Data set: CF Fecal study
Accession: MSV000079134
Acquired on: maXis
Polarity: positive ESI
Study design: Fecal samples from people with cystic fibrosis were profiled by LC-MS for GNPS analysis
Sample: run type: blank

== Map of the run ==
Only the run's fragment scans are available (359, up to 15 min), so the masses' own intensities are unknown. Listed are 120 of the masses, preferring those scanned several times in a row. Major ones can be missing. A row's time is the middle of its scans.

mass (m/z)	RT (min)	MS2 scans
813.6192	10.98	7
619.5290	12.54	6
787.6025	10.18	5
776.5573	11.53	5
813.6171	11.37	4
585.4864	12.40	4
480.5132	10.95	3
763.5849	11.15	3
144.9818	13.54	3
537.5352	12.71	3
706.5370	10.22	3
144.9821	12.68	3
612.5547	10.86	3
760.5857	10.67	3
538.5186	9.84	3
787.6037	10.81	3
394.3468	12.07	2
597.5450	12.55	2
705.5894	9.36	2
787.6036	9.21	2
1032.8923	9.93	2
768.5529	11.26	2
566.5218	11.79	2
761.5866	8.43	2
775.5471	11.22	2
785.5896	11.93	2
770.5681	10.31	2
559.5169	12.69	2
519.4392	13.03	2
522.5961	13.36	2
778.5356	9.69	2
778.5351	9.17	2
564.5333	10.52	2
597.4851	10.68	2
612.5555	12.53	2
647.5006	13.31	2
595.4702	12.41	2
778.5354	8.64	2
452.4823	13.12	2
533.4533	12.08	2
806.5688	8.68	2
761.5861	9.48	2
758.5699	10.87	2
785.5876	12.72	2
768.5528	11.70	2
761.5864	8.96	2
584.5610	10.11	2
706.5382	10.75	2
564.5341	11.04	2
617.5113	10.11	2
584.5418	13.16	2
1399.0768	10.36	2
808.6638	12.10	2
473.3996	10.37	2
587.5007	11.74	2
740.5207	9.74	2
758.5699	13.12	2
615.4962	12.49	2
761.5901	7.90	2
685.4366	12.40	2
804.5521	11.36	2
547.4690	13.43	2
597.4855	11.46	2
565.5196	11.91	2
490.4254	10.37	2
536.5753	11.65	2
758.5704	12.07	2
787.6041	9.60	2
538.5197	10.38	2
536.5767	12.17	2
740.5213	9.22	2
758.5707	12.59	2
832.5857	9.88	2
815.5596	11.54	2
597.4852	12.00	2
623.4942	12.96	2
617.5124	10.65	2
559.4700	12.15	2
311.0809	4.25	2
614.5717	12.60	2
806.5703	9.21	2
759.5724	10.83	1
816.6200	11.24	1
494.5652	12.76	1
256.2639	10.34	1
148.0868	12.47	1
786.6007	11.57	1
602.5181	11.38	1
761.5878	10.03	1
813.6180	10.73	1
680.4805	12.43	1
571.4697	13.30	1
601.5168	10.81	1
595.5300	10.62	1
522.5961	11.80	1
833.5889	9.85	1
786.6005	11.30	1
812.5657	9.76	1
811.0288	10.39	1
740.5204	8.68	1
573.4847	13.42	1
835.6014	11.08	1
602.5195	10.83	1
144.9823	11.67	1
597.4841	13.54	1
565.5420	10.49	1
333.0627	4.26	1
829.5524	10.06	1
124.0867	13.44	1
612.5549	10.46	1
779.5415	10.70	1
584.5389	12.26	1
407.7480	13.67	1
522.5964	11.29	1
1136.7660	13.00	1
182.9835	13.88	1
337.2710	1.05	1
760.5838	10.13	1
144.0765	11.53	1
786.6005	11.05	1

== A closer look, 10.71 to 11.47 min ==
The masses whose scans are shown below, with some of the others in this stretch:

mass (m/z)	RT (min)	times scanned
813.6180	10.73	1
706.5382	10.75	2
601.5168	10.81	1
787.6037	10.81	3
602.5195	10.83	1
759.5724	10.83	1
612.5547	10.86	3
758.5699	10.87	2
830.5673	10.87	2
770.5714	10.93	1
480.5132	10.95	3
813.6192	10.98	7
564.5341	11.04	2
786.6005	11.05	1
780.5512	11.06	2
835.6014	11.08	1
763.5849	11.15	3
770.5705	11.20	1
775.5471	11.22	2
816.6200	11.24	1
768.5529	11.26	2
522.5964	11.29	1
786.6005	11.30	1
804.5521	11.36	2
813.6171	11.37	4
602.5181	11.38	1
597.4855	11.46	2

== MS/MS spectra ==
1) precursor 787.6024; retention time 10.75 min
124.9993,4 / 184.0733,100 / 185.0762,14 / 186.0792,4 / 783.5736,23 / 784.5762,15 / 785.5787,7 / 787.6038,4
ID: The ion is C44H85NO8P+. The selected precursor is its M+1 isotope peak. Estimated probability 0.94.

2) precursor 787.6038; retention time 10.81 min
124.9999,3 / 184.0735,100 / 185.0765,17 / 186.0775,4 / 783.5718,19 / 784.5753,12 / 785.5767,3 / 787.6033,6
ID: The ion is C44H85NO8P+. Estimated probability 0.98. Class: Glycerophospholipids. The selected precursor is its M+1 isotope peak.

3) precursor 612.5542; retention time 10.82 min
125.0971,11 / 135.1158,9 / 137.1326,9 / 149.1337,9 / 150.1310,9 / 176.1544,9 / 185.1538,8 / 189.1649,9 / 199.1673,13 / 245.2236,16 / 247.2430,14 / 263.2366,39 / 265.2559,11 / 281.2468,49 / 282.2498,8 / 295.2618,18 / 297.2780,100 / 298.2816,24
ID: C37H74NO5+; most likely C37H70O5 as [M+NH4]+. No structure assigned. Estimated probability 0.90. Class: Fatty Acyls.
Assigned peaks: 135.1158 = C10H15+; 137.1326 = C10H17+; 185.1538 = C11H21O2+; 247.2430 = C18H31+; 263.2366 = C18H31O+; 281.2468 = C18H33O2+; 295.2618 = C19H35O2+; 297.2780 = C19H37O2+

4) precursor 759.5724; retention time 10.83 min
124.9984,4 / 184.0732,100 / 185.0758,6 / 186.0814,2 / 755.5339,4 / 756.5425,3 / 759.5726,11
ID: Tentatively the lipid PC 34:2 (C42H80NO8P, [M+H]+). The selected precursor is its M+1 isotope peak. Estimated probability 0.50.

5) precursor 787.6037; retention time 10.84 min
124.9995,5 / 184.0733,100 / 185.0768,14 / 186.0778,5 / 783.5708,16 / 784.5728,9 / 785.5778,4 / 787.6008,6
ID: The ion is C44H85NO8P+. Estimated probability 0.97. Class: Glycerophospholipids. The selected precursor is its M+1 isotope peak.

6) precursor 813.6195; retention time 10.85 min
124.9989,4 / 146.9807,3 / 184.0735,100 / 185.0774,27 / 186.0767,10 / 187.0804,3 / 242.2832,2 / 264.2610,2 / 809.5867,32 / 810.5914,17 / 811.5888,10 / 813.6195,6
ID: Likely the lipid PC 38:3 (C46H86NO8P, [M+H]+). The selected precursor is its M+1 isotope peak. Estimated probability 0.87.

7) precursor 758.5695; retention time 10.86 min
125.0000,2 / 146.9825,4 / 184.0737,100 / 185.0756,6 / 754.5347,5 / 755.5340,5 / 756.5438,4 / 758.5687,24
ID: Lipid PC 34:2 (C42H80NO8P, [M+H]+); chains and positions are not fixed. Estimated probability 0.96.

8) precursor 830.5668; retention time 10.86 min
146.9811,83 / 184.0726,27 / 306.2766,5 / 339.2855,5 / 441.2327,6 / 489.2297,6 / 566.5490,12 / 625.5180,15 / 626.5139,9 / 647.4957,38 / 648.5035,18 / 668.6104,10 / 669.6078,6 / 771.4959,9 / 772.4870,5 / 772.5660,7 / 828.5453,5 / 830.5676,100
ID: C46H82NNaO8P+; most likely C46H82NO8P as [M+Na]+. No structure assigned. Estimated probability 0.73. Class: Glycerophospholipids.
Assigned peaks: 146.9811 = C2H5NaO4P+; 306.2766 = C18H37NNaO+; 339.2855 = C19H40NaO3+; 566.5490 = C36H72NO3+; 771.4959 = C43H73NaO8P+ (loss of C3H9N); 772.4870 = C42H72NNaO8P+ (loss of C4H10); 830.5676 = precursor

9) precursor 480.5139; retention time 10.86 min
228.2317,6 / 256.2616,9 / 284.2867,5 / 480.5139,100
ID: C32H66NO+; most likely C32H65NO as [M+H]+. No structure assigned. Estimated probability 0.93.
Structure candidates for C32H65NO [M+H]+, most likely first: 0.28 N-octadecyltetradecanamide, CCCCCCCCCCCCCCCCCCNC(=O)CCCCCCCCCCCCC; 0.24 N-hexadecylhexadecanamide, CCCCCCCCCCCCCCCCNC(=O)CCCCCCCCCCCCCCC; 0.07 N-tetradecyloctadecanamide, CCCCCCCCCCCCCCCCCC(=O)NCCCCCCCCCCCCCC; 0.41 other
Assigned peaks: 228.2317 = C14H30NO+; 256.2616 = C16H34NO+; 480.5139 = precursor

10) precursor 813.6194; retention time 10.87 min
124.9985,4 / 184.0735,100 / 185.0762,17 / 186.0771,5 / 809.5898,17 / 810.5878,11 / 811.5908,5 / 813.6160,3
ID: Likely the lipid PC 38:3 (C46H86NO8P, [M+H]+). The selected precursor is its M+1 isotope peak. Estimated probability 0.89.

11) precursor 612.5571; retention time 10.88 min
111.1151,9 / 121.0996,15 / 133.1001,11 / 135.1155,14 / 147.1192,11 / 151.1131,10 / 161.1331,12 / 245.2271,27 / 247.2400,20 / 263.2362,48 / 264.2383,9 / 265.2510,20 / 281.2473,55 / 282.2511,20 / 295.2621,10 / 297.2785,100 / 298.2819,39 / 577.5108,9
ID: C37H74NO5+; most likely C37H70O5 as [M+NH4]+. No structure assigned. Estimated probability 0.91. Class: Fatty Acyls.
Assigned peaks: 133.1001 = C10H13+; 161.1331 = C12H17+; 245.2271 = C18H29+; 263.2362 = C18H31O+; 265.2510 = C18H33O+; 281.2473 = C18H33O2+; 295.2621 = C19H35O2+; 297.2785 = C19H37O2+

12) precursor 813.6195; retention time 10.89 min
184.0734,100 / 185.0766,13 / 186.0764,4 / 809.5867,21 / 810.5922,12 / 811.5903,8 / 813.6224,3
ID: Likely the lipid PC 38:3 (C46H86NO8P, [M+H]+). The selected precursor is its M+1 isotope peak. Estimated probability 0.89.

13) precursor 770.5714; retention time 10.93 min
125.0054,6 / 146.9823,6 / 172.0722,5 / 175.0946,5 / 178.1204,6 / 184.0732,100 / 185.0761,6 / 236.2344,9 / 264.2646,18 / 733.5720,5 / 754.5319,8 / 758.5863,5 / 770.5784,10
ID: Best ion formula, uncertain: C43H81NO8P+.
Assigned peaks: 172.0722 = C4H15NO4P+

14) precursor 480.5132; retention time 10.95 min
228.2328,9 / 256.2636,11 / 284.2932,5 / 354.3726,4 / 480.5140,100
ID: C32H66NO+; most likely C32H65NO as [M+H]+. No structure assigned. Estimated probability 0.97.
Structure candidates for C32H65NO [M+H]+, most likely first: 0.28 N-octadecyltetradecanamide, CCCCCCCCCCCCCCCCCCNC(=O)CCCCCCCCCCCCC; 0.24 N-hexadecylhexadecanamide, CCCCCCCCCCCCCCCCNC(=O)CCCCCCCCCCCCCCC; 0.07 N-tetradecyloctadecanamide, CCCCCCCCCCCCCCCCCC(=O)NCCCCCCCCCCCCCC; 0.41 other
Assigned peaks: 228.2328 = C14H30NO+; 256.2636 = C16H34NO+; 284.2932 = C18H38NO+ (loss of C14H28); 354.3726 = C23H48NO+ (loss of C9H18); 480.5140 = precursor

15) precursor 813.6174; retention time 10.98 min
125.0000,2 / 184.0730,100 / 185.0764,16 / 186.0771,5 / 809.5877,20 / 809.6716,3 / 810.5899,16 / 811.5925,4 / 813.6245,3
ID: Likely the lipid PC 38:3 (C46H86NO8P, [M+H]+). The selected precursor is its M+1 isotope peak. Estimated probability 0.81.

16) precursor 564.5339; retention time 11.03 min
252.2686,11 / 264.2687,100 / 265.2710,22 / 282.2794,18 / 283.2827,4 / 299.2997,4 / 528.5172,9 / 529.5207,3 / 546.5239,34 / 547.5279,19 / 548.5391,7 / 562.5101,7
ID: Cer 18:1;O2/18:1, C36H69NO3, [M+H]+; ceramide by its class-specific fragments. Double-bond positions are not determined.
Assigned peaks: 252.2686 = C17H34N+; 264.2687 = C18H34N+; 282.2794 = C18H36NO+; 546.5239 = C36H68NO2+ (loss of H2O)

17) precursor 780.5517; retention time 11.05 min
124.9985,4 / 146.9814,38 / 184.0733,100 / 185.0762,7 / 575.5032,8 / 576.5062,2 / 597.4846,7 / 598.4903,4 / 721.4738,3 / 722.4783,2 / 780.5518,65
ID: Best ion formula, uncertain: C42H80NNaO8P+. Estimated probability 0.62. Class: Glycerophospholipids.
Assigned peaks: 146.9814 = C2H5NaO4P+; 598.4903 = C33H70NNaO4P+ (loss of C9H10O4); 780.5518 = precursor

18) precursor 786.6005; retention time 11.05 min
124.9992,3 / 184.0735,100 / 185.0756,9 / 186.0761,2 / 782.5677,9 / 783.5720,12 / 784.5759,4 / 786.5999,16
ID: Level 3: PC 36:2 | C44H84NO8P | [M+H]+. Sum composition; the individual chains are not resolved.

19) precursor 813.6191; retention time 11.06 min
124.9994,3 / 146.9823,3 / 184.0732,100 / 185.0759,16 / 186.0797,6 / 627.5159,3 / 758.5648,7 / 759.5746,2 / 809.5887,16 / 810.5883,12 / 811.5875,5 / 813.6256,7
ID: Likely the lipid PC 38:3 (C46H86NO8P, [M+H]+). The selected precursor is its M+1 isotope peak. Estimated probability 0.88.

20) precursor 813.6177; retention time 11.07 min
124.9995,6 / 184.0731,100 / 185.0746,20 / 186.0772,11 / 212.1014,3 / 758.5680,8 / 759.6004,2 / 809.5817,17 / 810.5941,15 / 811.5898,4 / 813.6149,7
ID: Likely the lipid PC 38:3 (C46H86NO8P, [M+H]+). The selected precursor is its M+1 isotope peak. Estimated probability 0.80.

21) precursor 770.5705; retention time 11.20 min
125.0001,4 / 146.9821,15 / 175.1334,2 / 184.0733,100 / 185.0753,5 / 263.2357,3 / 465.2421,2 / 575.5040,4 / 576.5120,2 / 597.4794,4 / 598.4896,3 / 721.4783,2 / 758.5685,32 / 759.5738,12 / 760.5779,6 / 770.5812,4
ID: Best ion formula, uncertain: C43H81NO8P+. The call may need more than this one scan. Estimated probability 0.59.
Assigned peaks: 125.0001 = C2H6O4P+; 575.5040 = C37H67O4+ (loss of C6H14NO4P)

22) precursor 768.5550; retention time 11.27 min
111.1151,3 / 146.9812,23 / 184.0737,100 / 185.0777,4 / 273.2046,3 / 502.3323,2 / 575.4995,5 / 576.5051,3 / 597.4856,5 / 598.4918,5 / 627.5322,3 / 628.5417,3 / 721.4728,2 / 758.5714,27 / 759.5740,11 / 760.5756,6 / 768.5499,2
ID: C43H79NO8P+; most likely C43H78NO8P as [M+H]+. No structure assigned. Estimated probability 0.97. Class: Glycerophospholipids.
Assigned peaks: 575.4995 = C37H67O4+ (loss of C6H12NO4P); 598.4918 = C35H69NO4P+ (loss of C8H10O4); 768.5499 = precursor

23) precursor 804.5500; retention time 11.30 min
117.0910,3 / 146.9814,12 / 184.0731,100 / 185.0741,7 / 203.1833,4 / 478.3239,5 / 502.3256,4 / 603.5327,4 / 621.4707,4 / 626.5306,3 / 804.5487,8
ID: Likely the lipid PC 38:7 (C46H78NO8P, [M+H]+). This scan alone may not settle the call. Estimated probability 0.81.
Assigned peaks: 603.5327 = C39H71O4+; 804.5487 = precursor

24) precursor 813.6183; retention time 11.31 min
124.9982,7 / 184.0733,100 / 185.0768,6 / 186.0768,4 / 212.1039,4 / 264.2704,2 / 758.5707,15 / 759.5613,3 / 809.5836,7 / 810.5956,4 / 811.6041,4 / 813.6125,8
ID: Tentatively the lipid PC 38:3 (C46H86NO8P, [M+H]+). The selected precursor is its M+1 isotope peak. Estimated probability 0.69.

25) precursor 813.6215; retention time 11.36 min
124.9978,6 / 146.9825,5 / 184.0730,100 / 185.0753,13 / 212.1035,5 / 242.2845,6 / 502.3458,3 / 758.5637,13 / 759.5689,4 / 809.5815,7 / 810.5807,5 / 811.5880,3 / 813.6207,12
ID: Tentatively the lipid PC 38:3 (C46H86NO8P, [M+H]+). The selected precursor is its M+1 isotope peak. Estimated probability 0.69.

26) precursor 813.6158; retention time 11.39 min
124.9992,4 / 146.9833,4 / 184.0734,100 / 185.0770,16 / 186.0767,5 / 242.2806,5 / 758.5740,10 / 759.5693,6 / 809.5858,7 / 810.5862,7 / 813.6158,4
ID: Tentatively the lipid PC 38:3 (C46H86NO8P, [M+H]+). The selected precursor is its M+1 isotope peak. Estimated probability 0.61.

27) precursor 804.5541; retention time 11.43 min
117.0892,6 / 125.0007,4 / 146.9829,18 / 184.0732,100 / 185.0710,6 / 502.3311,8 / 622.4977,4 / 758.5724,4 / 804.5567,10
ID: Lipid PC 38:7 (C46H78NO8P, [M+H]+); chains and positions are not fixed. Estimated probability 0.91.
Assigned peaks: 125.0007 = C2H6O4P+; 502.3311 = C26H49NO6P+; 804.5567 = precursor

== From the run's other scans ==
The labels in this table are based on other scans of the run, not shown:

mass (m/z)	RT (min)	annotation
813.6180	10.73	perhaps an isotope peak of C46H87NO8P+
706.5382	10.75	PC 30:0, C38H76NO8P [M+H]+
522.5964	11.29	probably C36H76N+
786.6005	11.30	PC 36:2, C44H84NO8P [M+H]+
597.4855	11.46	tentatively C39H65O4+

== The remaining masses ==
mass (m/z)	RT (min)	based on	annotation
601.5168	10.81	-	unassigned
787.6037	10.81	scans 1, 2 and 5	perhaps an isotope peak of C44H85NO8P+
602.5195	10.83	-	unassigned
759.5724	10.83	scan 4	perhaps an isotope peak of C42H81NO8P+
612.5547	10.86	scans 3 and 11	probably C37H70O5 [M+NH4]+
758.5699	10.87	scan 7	PC 34:2, C42H80NO8P [M+H]+
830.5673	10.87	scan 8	probably C46H82NO8P [M+Na]+
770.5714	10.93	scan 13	tentatively C43H81NO8P+
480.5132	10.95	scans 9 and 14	probably C32H65NO [M+H]+
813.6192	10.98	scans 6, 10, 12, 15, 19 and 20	perhaps an isotope peak of C46H87NO8P+
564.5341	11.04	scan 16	Cer 18:1;O2/18:1, C36H69NO3 [M+H]+
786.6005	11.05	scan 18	PC 36:2, C44H84NO8P [M+H]+
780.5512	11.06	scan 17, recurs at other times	tentatively C42H80NNaO8P+ (perhaps background, or a peak's tail)
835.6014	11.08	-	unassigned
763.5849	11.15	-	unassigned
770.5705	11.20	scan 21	tentatively C43H81NO8P+
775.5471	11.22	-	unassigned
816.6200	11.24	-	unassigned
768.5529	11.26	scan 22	probably C43H78NO8P [M+H]+
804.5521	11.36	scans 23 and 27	likely PC 38:7, C46H78NO8P [M+H]+
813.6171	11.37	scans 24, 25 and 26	perhaps an isotope peak of C46H87NO8P+
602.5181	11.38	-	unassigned